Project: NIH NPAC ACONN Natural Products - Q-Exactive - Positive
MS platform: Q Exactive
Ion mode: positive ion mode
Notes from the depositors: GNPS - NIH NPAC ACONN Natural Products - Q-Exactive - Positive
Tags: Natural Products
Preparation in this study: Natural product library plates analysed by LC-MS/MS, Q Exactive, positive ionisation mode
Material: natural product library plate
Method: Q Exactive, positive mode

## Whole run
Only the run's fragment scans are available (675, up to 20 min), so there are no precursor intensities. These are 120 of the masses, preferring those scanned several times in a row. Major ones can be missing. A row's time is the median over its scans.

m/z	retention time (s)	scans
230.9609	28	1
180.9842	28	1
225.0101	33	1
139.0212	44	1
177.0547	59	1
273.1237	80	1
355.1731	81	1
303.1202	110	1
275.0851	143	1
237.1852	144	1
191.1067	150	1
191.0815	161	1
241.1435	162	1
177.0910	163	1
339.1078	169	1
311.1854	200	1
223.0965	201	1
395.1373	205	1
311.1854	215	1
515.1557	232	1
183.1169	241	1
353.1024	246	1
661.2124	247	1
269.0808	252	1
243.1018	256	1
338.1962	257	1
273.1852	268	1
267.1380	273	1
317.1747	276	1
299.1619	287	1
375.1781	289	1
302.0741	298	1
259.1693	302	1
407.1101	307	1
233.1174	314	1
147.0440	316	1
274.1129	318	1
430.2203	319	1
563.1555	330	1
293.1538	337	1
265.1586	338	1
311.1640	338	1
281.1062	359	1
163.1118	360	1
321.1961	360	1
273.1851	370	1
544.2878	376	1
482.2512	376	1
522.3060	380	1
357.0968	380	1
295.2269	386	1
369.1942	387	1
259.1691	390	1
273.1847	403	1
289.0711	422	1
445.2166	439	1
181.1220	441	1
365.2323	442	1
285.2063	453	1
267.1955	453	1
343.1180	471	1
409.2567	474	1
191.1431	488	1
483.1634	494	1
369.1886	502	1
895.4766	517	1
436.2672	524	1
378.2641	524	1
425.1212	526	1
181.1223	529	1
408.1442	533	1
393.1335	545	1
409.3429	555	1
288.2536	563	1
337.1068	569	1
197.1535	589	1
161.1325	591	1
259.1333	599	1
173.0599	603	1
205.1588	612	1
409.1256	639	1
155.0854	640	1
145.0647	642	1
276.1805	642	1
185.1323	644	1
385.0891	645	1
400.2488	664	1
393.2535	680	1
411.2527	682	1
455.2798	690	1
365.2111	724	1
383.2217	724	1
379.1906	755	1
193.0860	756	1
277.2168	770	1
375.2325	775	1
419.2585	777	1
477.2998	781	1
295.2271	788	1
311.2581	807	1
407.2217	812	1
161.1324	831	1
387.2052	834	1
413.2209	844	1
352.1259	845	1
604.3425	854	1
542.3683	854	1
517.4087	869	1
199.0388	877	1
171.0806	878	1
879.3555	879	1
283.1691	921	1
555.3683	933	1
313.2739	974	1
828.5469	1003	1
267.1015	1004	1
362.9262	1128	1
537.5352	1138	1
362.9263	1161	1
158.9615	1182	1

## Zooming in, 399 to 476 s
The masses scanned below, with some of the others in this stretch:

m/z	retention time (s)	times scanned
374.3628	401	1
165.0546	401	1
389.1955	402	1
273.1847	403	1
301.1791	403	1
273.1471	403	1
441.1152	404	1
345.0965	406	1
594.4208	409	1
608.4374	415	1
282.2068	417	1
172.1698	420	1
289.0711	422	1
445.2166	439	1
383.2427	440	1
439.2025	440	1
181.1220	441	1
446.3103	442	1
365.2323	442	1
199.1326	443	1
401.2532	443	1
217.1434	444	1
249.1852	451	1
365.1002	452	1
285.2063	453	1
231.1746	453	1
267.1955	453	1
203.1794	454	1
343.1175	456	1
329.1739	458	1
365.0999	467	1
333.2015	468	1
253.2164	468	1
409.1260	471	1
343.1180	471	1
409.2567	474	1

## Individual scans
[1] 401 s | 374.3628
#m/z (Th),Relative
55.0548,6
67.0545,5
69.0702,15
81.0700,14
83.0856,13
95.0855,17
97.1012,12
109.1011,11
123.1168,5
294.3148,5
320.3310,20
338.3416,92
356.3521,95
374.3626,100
Ion formula C22H48NO3+; adduct and structure open.
Peak formulas, by exact mass:
  374.3626: C22H48NO3+ precursor
  356.3521: C22H46NO2+
  338.3416: C22H44NO+
  320.3310: C22H42N+
  294.3148: C20H40N+
  123.1168: C9H15+
  109.1011: C8H13+
  97.1012: C7H13+
  95.0855: C7H11+
  83.0856: C6H11+
  81.0700: C6H9+
  69.0702: C5H9+
  67.0545: C5H7+
  55.0548: C4H7+

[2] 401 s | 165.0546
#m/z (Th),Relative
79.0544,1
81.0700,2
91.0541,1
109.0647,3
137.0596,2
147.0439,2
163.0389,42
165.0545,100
Ion formula C9H9O3+; adduct and structure open.

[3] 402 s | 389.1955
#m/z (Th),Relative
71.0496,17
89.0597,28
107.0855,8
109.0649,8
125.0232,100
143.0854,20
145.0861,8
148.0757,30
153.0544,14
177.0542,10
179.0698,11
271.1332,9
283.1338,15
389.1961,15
C22H29O6+; most likely C22H28O6 as [M+H]+. No structure assigned. Likely class: Pyrans.
Peak formulas, by exact mass:
  389.1961: C22H29O6+ precursor
  283.1338: C18H19O3+
  271.1332: C17H19O3+
  179.0698: C10H11O3+
  177.0542: C10H9O3+
  153.0544: C8H9O3+
  145.0861: C7H13O3+
  143.0854: C11H11+
  125.0232: C6H5O3+
  109.0649: C7H9O+
  107.0855: C8H11+
  71.0496: C4H7O+
Possible structures for C22H28O6 [M+H]+ (probability):
  7-desmethylcitreoviridin, COc1cc(=O)oc(C=CC=CC=CC=CC2(C)OC(C)C(C)(O)C2O)c1C, p=0.20
  COc1cc(C=CC=CC=CC(C)=CC2(C)OC(C)C(C)(O)C2O)oc(=O)c1 (in silico), p=0.14
  COc1cc(=O)oc(C=CC=CC=CC(C)=CC2(C)OCC(C)(O)C2O)c1C, p=0.04
  none of these, p=0.62

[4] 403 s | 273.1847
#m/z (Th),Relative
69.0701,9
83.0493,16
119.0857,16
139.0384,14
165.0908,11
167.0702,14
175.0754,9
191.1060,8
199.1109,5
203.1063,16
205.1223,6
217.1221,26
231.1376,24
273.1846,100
Ion formula C18H25O2+; adduct and structure open.
Peak formulas, by exact mass:
  273.1846: C18H25O2+ precursor
  231.1376: C15H19O2+
  217.1221: C14H17O2+
  205.1223: C13H17O2+
  203.1063: C13H15O2+
  199.1109: C14H15O+
  191.1060: C12H15O2+
  175.0754: C11H11O2+
  165.0908: C10H13O2+
  119.0857: C9H11+
  83.0493: C5H7O+
  69.0701: C5H9+

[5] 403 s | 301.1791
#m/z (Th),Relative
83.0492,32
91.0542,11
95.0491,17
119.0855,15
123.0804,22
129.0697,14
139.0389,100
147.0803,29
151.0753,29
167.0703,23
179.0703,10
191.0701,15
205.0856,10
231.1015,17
Best ion formula, uncertain: C19H25O3+.
Peak formulas, by exact mass:
  231.1015: C14H15O3+
  205.0856: C12H13O3+
  191.0701: C11H11O3+
  179.0703: C10H11O3+
  167.0703: C9H11O3+
  151.0753: C9H11O2+
  147.0803: C10H11O+
  139.0389: C7H7O3+
  129.0697: C10H9+
  123.0804: C8H11O+
  119.0855: C9H11+
  95.0491: C6H7O+
  91.0542: C7H7+
  83.0492: C5H7O+
Possible structures for C19H24O3 [M+H]+ (probability):
  Testolactone, CC12CCC3C(CCC4=CC(=O)C=CC43C)C1CCC(=O)O2, p=0.11
  adrenosterone, CC12CC(=O)C3C(CCC4=CC(=O)CCC43C)C1CCC2=O, p=0.05
  CC12CC(=O)C3C(CCC4CC(=O)C=CC43C)C1CCC2=O, p=0.05
  none of these, p=0.79

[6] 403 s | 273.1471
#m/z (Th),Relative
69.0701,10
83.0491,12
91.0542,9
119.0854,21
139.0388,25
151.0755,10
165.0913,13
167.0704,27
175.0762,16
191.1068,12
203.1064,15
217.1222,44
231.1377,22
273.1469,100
By mass alone: 165.0913 C10H13O2+, 151.0755 C9H11O2+, 139.0388 C7H7O3+, 119.0854 C9H11+, 91.0542 C7H7+, 83.0491 C5H7O+, 69.0701 C5H9+. Possible markers: 91.0542 (benzyl or tropylium). No formula scored well. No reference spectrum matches.

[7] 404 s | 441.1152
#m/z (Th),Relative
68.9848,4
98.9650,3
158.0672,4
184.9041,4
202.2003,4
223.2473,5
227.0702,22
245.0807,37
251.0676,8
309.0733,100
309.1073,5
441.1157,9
Best ion formula, uncertain: C21H22NaO9+.
Peak formulas, by exact mass:
  441.1157: C21H22NaO9+ precursor
  309.0733: C16H14NaO5+
  251.0676: C14H12NaO3+
  245.0807: C14H13O4+
  227.0702: C14H11O3+

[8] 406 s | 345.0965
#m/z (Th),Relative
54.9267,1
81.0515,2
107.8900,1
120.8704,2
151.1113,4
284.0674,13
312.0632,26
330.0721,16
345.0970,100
[M+H]+ of C18H16O7; probably Eupatorin, COc1ccc(-c2cc(=O)c3c(O)c(OC)c(OC)cc3o2)cc1O or a near isomer.
Peak formulas, by exact mass:
  345.0970: C18H17O7+ precursor
  312.0632: C17H12O6+•
  284.0674: C16H12O5+•

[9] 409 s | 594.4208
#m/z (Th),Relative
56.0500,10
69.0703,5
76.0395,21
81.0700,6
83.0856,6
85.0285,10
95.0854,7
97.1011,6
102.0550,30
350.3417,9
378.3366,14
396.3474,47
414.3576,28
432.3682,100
Putatively 2-[[3,21-dihydroxy-20-[3,4,5-trihydroxy-6-(hydroxymethyl)oxan-2-yl]oxydocosan-2-yl]amino]acetic acid (C30H59NO10, [M+H]+): CC(O)C(CCCCCCCCCCCCCCCCC(O)C(C)NCC(=O)O)OC1OC(CO)C(O)C(O)C1O Branching and double-bond position are not determined by this spectrum.
Peak formulas, by exact mass:
  432.3682: C24H50NO5+
  414.3576: C24H48NO4+
  396.3474: C24H46NO3+
  350.3417: C23H44NO+
  102.0550: C4H8NO2+
  97.1011: C7H13+
  95.0854: C7H11+
  85.0285: C4H5O2+
  83.0856: C6H11+
  81.0700: C6H9+
  76.0395: C2H6NO2+
  69.0703: C5H9+
  56.0500: C3H6N+

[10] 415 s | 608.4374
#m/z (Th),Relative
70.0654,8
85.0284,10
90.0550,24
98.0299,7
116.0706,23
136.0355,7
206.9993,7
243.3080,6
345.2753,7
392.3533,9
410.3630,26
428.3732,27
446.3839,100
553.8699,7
C31H62NO10+; most likely C31H61NO10 as [M+H]+. No structure assigned.
Peak formulas, by exact mass:
  446.3839: C25H52NO5+
  428.3732: C25H50NO4+
  410.3630: C25H48NO3+
  116.0706: C5H10NO2+
  90.0550: C3H8NO2+
  85.0284: C4H5O2+
  70.0654: C4H8N+

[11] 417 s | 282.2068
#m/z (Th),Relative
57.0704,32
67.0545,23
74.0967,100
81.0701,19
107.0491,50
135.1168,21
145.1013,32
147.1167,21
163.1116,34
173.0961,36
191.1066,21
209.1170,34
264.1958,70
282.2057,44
Tentatively the lipid FA 12:3;O2 amide of isobutylamine (C16H27NO3, [M+H]+).
Peak formulas, by exact mass:
  282.2057: C16H28NO3+ precursor
  264.1958: C16H26NO2+
  209.1170: C12H17O3+
  163.1116: C11H15O+
  147.1167: C11H15+
  145.1013: C11H13+
  135.1168: C10H15+
  107.0491: C7H7O+
  81.0701: C6H9+
  74.0967: C4H12N+
  67.0545: C5H7+
  57.0704: C4H9+

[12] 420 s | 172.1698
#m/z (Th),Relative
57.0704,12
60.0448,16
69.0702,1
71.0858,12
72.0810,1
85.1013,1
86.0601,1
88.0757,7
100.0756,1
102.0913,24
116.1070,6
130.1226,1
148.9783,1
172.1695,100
Tentatively the lipid FA 10:0 amide (C10H21NO, [M+H]+).
Peak formulas, by exact mass:
  172.1695: C10H22NO+ precursor
  116.1070: C6H14NO+
  102.0913: C5H12NO+
  88.0757: C4H10NO+
  72.0810: C4H10N+
  71.0858: C5H11+
  69.0702: C5H9+
  60.0448: C2H6NO+
  57.0704: C4H9+

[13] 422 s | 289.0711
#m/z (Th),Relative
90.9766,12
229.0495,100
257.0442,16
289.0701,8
C15H13O6+; most likely C15H12O6 as [M+H]+. No structure assigned.
Peak formulas, by exact mass:
  289.0701: C15H13O6+ precursor
  257.0442: C14H9O5+
  229.0495: C13H9O4+

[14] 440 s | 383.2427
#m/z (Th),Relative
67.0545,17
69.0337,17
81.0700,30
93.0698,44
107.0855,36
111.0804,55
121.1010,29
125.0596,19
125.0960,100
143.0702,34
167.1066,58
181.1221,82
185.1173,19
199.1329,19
C21H35O6+; most likely C21H34O6 as [M+H]+. No structure assigned. Likely class: Carboxylic acids and derivatives.
Peak formulas, by exact mass:
  199.1329: C11H19O3+
  185.1173: C10H17O3+
  181.1221: C11H17O2+
  167.1066: C10H15O2+
  143.0702: C7H11O3+
  125.0960: C8H13O+
  125.0596: C7H9O2+
  121.1010: C9H13+
  111.0804: C7H11O+
  107.0855: C8H11+
  93.0698: C7H9+
  81.0700: C6H9+
  69.0337: C4H5O+
  67.0545: C5H7+

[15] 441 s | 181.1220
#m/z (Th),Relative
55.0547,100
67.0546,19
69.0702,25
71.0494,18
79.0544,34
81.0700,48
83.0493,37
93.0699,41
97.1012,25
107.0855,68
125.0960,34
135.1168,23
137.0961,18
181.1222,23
Ion formula C11H17O2+; adduct and structure open.
Peak formulas, by exact mass:
  181.1222: C11H17O2+ precursor
  137.0961: C9H13O+
  135.1168: C10H15+
  125.0960: C8H13O+
  107.0855: C8H11+
  97.1012: C7H13+
  93.0699: C7H9+
  83.0493: C5H7O+
  81.0700: C6H9+
  79.0544: C6H7+
  71.0494: C4H7O+
  69.0702: C5H9+
  67.0546: C5H7+
  55.0547: C4H7+

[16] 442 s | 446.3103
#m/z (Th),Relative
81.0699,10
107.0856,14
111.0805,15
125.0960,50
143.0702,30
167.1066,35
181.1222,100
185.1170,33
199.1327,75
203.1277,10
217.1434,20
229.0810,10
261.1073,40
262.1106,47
C23H44NO7+; most likely C23H40O7 as [M+NH4]+. No structure assigned. Likely class: Carboxylic acids and derivatives.
Peak formulas, by exact mass:
  217.1434: C11H21O4+
  203.1277: C10H19O4+
  199.1327: C11H19O3+
  185.1170: C10H17O3+
  181.1222: C11H17O2+
  167.1066: C10H15O2+
  143.0702: C7H11O3+
  125.0960: C8H13O+
  111.0805: C7H11O+
  107.0856: C8H11+
  81.0699: C6H9+

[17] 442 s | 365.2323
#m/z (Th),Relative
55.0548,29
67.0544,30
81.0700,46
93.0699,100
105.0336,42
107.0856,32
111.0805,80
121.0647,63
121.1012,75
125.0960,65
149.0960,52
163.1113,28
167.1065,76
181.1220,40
Appears at about the same time as scan 14, and together they fit one molecule, C21H34O6, as [M+H]+ there and [M+H-H2O]+ here. The ion is then C21H33O5+.
Peak formulas, by exact mass:
  181.1220: C11H17O2+
  167.1065: C10H15O2+
  163.1113: C11H15O+
  149.0960: C10H13O+
  125.0960: C8H13O+
  121.1012: C9H13+
  121.0647: C8H9O+
  111.0805: C7H11O+
  107.0856: C8H11+
  93.0699: C7H9+
  81.0700: C6H9+
  67.0544: C5H7+
  55.0548: C4H7+

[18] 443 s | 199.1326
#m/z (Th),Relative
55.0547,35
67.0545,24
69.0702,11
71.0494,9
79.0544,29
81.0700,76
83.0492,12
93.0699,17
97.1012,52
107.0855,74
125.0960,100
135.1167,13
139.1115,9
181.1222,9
Ion formula C11H19O3+; adduct and structure open.
Peak formulas, by exact mass:
  181.1222: C11H17O2+
  139.1115: C9H15O+
  135.1167: C10H15+
  125.0960: C8H13O+
  107.0855: C8H11+
  97.1012: C7H13+
  93.0699: C7H9+
  83.0492: C5H7O+
  81.0700: C6H9+
  79.0544: C6H7+
  71.0494: C4H7O+
  69.0702: C5H9+
  67.0545: C5H7+
  55.0547: C4H7+

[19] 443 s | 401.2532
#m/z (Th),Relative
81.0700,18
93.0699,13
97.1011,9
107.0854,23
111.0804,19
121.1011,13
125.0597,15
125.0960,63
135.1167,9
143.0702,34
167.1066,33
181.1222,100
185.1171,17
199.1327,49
C21H37O7+; most likely C21H36O7 as [M+H]+. No structure assigned. Likely class: Carboxylic acids and derivatives.
Peak formulas, by exact mass:
  199.1327: C11H19O3+
  185.1171: C10H17O3+
  181.1222: C11H17O2+
  167.1066: C10H15O2+
  143.0702: C7H11O3+
  135.1167: C10H15+
  125.0960: C8H13O+
  125.0597: C7H9O2+
  121.1011: C9H13+
  111.0804: C7H11O+
  107.0854: C8H11+
  97.1011: C7H13+
  93.0699: C7H9+
  81.0700: C6H9+
Possible structures for C21H36O7 [M+H]+ (probability):
  Bonactin, CCC(O)CC1CCC(C(C)C(=O)OC(C)CC2CCC(C(C)C(=O)O)O2)O1, p=0.47
  Feigrisolide C, CCC(O)CC1CCC(O)C(C)C(=O)OC(C)CC2CCC(O2)C(C)C(=O)O1, p=0.16
  homononactyl nonactate, CCC(CC1CCC(C(C)C(=O)O)O1)OC(=O)C(C)C1CCC(CC(C)O)O1, p=0.11
  none of these, p=0.26

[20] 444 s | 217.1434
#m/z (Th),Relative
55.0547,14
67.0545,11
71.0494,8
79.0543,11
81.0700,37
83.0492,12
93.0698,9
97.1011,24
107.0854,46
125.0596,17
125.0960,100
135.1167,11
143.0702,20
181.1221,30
Ion formula C11H21O4+; adduct and structure open.
Peak formulas, by exact mass:
  181.1221: C11H17O2+
  143.0702: C7H11O3+
  135.1167: C10H15+
  125.0960: C8H13O+
  107.0854: C8H11+
  97.1011: C7H13+
  93.0698: C7H9+
  83.0492: C5H7O+
  81.0700: C6H9+
  79.0543: C6H7+
  71.0494: C4H7O+
  67.0545: C5H7+
  55.0547: C4H7+

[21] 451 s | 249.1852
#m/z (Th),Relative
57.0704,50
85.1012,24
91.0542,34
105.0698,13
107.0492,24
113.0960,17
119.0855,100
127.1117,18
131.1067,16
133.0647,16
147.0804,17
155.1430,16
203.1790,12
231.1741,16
Ion formula C16H25O2+; adduct and structure open.
Peak formulas, by exact mass:
  231.1741: C16H23O+
  203.1790: C15H23+
  155.1430: C10H19O+
  147.0804: C10H11O+
  133.0647: C9H9O+
  131.1067: C7H15O2+
  127.1117: C8H15O+
  119.0855: C9H11+
  113.0960: C7H13O+
  107.0492: C7H7O+
  105.0698: C8H9+
  91.0542: C7H7+
  85.1012: C6H13+
  57.0704: C4H9+

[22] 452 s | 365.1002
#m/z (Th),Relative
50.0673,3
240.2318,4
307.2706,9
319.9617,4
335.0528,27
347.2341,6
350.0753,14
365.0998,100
Best ion formula, uncertain: C19H18NaO6+.
Peak formulas, by exact mass:
  365.0998: C19H18NaO6+ precursor
  350.0753: C18H15NaO6+•
  335.0528: C17H12NaO6+
Possible structures for C19H18O6 [M+Na]+ (probability):
  COc1ccc(-c2oc3cc(C)cc(O)c3c(=O)c2OC)cc1OC, p=0.09
  Scutellarein tetramethyl ether, COc1ccc(-c2cc(=O)c3c(OC)c(OC)c(OC)cc3o2)cc1, p=0.05
  6-Demethoxytangeretin, COc1ccc(-c2cc(=O)c3c(OC)cc(OC)c(OC)c3o2)cc1, p=0.04
  none of these, p=0.82

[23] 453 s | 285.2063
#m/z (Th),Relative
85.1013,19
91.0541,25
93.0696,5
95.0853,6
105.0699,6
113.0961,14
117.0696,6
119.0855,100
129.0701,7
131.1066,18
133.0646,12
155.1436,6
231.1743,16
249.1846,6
Tentatively Koninginin A, CCCCCCC1OC23OC1CCC2C(O)CCC3O or a related isomer (C16H28O4, [M+H]+).
Peak formulas, by exact mass:
  249.1846: C16H25O2+
  231.1743: C16H23O+
  155.1436: C10H19O+
  133.0646: C9H9O+
  131.1066: C7H15O2+
  129.0701: C10H9+
  119.0855: C9H11+
  117.0696: C9H9+
  113.0961: C7H13O+
  105.0699: C8H9+
  95.0853: C7H11+
  93.0696: C7H9+
  91.0541: C7H7+
  85.1013: C6H13+
Possible structures for C16H28O4 [M+H]+ (probability):
  Koninginin A, CCCCCCC1OC23OC1CCC2C(O)CCC3O, p=0.35
  Koninginin C, CCCCCCC1OC23OC1CCC2CC(O)CC3O, p=0.10
  CCCCCC(C)(O)C=CC1C(O)CC2OC(O)CC21, p=0.05
  none of these, p=0.50

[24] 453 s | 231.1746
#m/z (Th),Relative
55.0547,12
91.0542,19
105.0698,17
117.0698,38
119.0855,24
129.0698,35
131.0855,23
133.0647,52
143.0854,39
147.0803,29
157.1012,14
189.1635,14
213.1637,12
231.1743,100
Ion formula C16H23O+; adduct and structure open.
Peak formulas, by exact mass:
  231.1743: C16H23O+ precursor
  213.1637: C16H21+
  189.1635: C14H21+
  157.1012: C12H13+
  147.0803: C10H11O+
  143.0854: C11H11+
  133.0647: C9H9O+
  131.0855: C10H11+
  129.0698: C10H9+
  119.0855: C9H11+
  117.0698: C9H9+
  105.0698: C8H9+
  91.0542: C7H7+
  55.0547: C4H7+

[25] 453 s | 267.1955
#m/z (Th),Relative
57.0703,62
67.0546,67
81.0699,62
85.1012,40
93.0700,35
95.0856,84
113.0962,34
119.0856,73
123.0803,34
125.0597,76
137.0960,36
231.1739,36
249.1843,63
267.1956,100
Ion formula C16H27O3+; adduct and structure open.
Peak formulas, by exact mass:
  267.1956: C16H27O3+ precursor
  249.1843: C16H25O2+
  231.1739: C16H23O+
  137.0960: C9H13O+
  125.0597: C7H9O2+
  123.0803: C8H11O+
  119.0856: C9H11+
  113.0962: C7H13O+
  95.0856: C7H11+
  93.0700: C7H9+
  85.1012: C6H13+
  81.0699: C6H9+
  67.0546: C5H7+
  57.0703: C4H9+

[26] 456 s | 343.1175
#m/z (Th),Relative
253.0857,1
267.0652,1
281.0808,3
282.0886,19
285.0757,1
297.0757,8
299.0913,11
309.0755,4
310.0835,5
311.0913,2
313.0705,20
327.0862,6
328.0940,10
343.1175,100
Scutellarein tetramethyl ether, COc1ccc(-c2cc(=O)c3c(OC)c(OC)c(OC)cc3o2)cc1 or a close isomer (C19H18O6, [M+H]+). Likely class: Flavonoids.
Peak formulas, by exact mass:
  343.1175: C19H19O6+ precursor
  328.0940: C18H16O6+•
  327.0862: C18H15O6+
  313.0705: C17H13O6+
  311.0913: C18H15O5+
  310.0835: C18H14O5+•
  309.0755: C18H13O5+
  299.0913: C17H15O5+
  297.0757: C17H13O5+
  285.0757: C16H13O5+
  282.0886: C17H14O4+•
  281.0808: C17H13O4+
  253.0857: C16H13O3+
Possible structures for C19H18O6 [M+H]+ (probability):
  Scutellarein tetramethyl ether, COc1ccc(-c2cc(=O)c3c(OC)c(OC)c(OC)cc3o2)cc1, p=0.40
  2-(4-hydroxy-3-methylphenyl)-5,6,7-trimethoxychromen-4-one, COc1cc2oc(-c3ccc(O)c(C)c3)cc(=O)c2c(OC)c1OC, p=0.03
  none of these, p=0.57

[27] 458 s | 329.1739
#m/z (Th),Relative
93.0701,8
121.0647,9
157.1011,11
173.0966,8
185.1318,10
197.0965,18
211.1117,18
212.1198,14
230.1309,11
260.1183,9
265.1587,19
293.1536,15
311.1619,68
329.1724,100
Neutral losses: 2 H2O to 293.1536, CH2O2 + H2O to 265.1587. By mass alone: 157.1011 C12H13+, 121.0647 C8H9O+, 93.0701 C7H9+. No formula scored well. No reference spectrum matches.

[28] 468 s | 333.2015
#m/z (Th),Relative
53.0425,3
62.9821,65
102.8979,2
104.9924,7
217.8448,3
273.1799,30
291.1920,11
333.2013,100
Neutral losses: C2H2O to 291.1920, C2H4O2 to 273.1799. No formula scored well. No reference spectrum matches.

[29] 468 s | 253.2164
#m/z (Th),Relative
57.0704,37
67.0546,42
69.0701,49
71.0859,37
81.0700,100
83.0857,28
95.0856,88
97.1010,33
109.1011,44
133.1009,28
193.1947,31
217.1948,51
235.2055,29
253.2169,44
Ion formula C16H29O2+; adduct and structure open. Likely class: Fatty Acyls.
Peak formulas, by exact mass:
  253.2169: C16H29O2+ precursor
  235.2055: C16H27O+
  217.1948: C16H25+
  193.1947: C14H25+
  133.1009: C10H13+
  109.1011: C8H13+
  97.1010: C7H13+
  95.0856: C7H11+
  83.0857: C6H11+
  81.0700: C6H9+
  71.0859: C5H11+
  69.0701: C5H9+
  67.0546: C5H7+
  57.0704: C4H9+

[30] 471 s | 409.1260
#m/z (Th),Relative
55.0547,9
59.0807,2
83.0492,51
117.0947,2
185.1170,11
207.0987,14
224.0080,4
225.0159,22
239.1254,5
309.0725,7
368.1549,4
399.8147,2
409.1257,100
[M+Na]+ of C21H22O7; probably CC=C(C)C(=O)OC(COc1c2occc2cc2ccc(=O)oc12)C(C)(C)O or a near isomer. Likely class: Coumarins and derivatives.
Peak formulas, by exact mass:
  409.1257: C21H22NaO7+ precursor
  309.0725: C16H14NaO5+
  225.0159: C11H6NaO4+
  207.0987: C10H16NaO3+
  185.1170: C10H17O3+
  83.0492: C5H7O+
  55.0547: C4H7+
Possible structures for C21H22O7 [M+Na]+ (probability):
  CC=C(C)C(=O)OC(COc1c2occc2cc2ccc(=O)oc12)C(C)(C)O, p=0.21
  CC=C(C)C(=O)OC(C)(C)C(O)COc1c2occc2cc2ccc(=O)oc12, p=0.20
  Heraclenol 2'-O-senecioate, CC(C)=CC(=O)OC(COc1c2occc2cc2ccc(=O)oc12)C(C)(C)O, p=0.09
  CC=C(C)C(=O)OC(COc1c2ccoc2cc2oc(=O)ccc12)C(C)(C)O, p=0.08
  none of these, p=0.42

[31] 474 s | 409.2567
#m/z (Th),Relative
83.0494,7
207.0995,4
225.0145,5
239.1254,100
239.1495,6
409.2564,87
Best ion formula, uncertain: C21H38NaO6+.
Peak formulas, by exact mass:
  409.2564: C21H38NaO6+ precursor
  239.1495: C10H23O6+
  239.1254: C11H20NaO4+
  207.0995: C10H16NaO3+
  83.0494: C5H7O+

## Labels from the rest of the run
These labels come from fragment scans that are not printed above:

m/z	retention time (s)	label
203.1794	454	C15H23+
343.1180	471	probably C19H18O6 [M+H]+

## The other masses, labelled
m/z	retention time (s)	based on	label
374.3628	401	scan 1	C22H48NO3+
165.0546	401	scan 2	probably C9H9O3+
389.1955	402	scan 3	probably C22H28O6 [M+H]+
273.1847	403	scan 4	C18H25O2+
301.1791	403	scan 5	tentatively C19H25O3+
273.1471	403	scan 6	unassigned
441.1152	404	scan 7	tentatively C21H22NaO9+
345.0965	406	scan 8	likely Eupatorin or an isomer, C18H16O7 [M+H]+
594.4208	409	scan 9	putatively 2-[[3,21-dihydroxy-20-[3,4,5-trihydroxy-6-(hydroxymethyl)oxan-2-yl]oxydocosan-2-yl]amino]acetic acid or an isomer, C30H59NO10 [M+H]+
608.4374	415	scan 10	probably C31H61NO10 [M+H]+
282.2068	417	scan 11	tentatively FA 12:3;O2 amide of isobutylamine, C16H27NO3 [M+H]+
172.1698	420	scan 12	tentatively FA 10:0 amide, C10H21NO [M+H]+
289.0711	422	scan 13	probably C15H12O6 [M+H]+
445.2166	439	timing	probably [M+2Na-H]+ of the molecule that gives 401.2532 (C21H36O7)
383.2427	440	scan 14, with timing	probably [M+H-H2O]+ of the molecule that gives 401.2532 (C21H36O7)
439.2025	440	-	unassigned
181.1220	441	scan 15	C11H17O2+
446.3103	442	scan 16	probably C23H40O7 [M+NH4]+
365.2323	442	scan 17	C21H33O5+
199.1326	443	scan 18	C11H19O3+
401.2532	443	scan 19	probably C21H36O7 [M+H]+
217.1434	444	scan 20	C11H21O4+
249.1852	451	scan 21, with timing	probably [M+H-2H2O]+ of the molecule that gives 285.2063 (tentatively Koninginin A or an isomer)
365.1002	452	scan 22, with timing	probably [M+Na]+ of the molecule that gives 343.1175 (Scutellarein tetramethyl ether or an isomer)
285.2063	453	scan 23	tentatively Koninginin A or an isomer, C16H28O4 [M+H]+
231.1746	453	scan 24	C16H23O+
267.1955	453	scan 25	C16H27O3+
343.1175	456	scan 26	Scutellarein tetramethyl ether or an isomer, C19H18O6 [M+H]+
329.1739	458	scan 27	unassigned
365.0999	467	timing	probably [M+Na]+ of the molecule that gives 343.1180 (C19H18O6)
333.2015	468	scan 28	unassigned
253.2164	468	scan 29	C16H29O2+
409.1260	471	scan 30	likely CC=C(C)C(=O)OC(COc1c2occc2cc2ccc(=O)oc12)C(C)(C)O or an isomer, C21H22O7 [M+Na]+
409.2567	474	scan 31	tentatively C21H38NaO6+

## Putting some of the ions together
- At 443 s, 3 masses probably come from one molecule, C21H36O7: 401.2532 [M+H]+, 383.2427 [M+H-H2O]+ and 445.2166 [M+2Na-H]+.
- At 453 s, 2 masses probably come from one molecule, tentatively Koninginin A or an isomer (C16H28O4): 285.2063 [M+H]+ and 249.1852 [M+H-2H2O]+.
- At 456 s, 2 masses probably come from one molecule, Scutellarein tetramethyl ether or an isomer (C19H18O6): 343.1175 [M+H]+ and 365.1002 [M+Na]+.
- At 471 s, 2 masses probably come from one molecule, C19H18O6: 343.1180 [M+H]+ and 365.0999 [M+Na]+.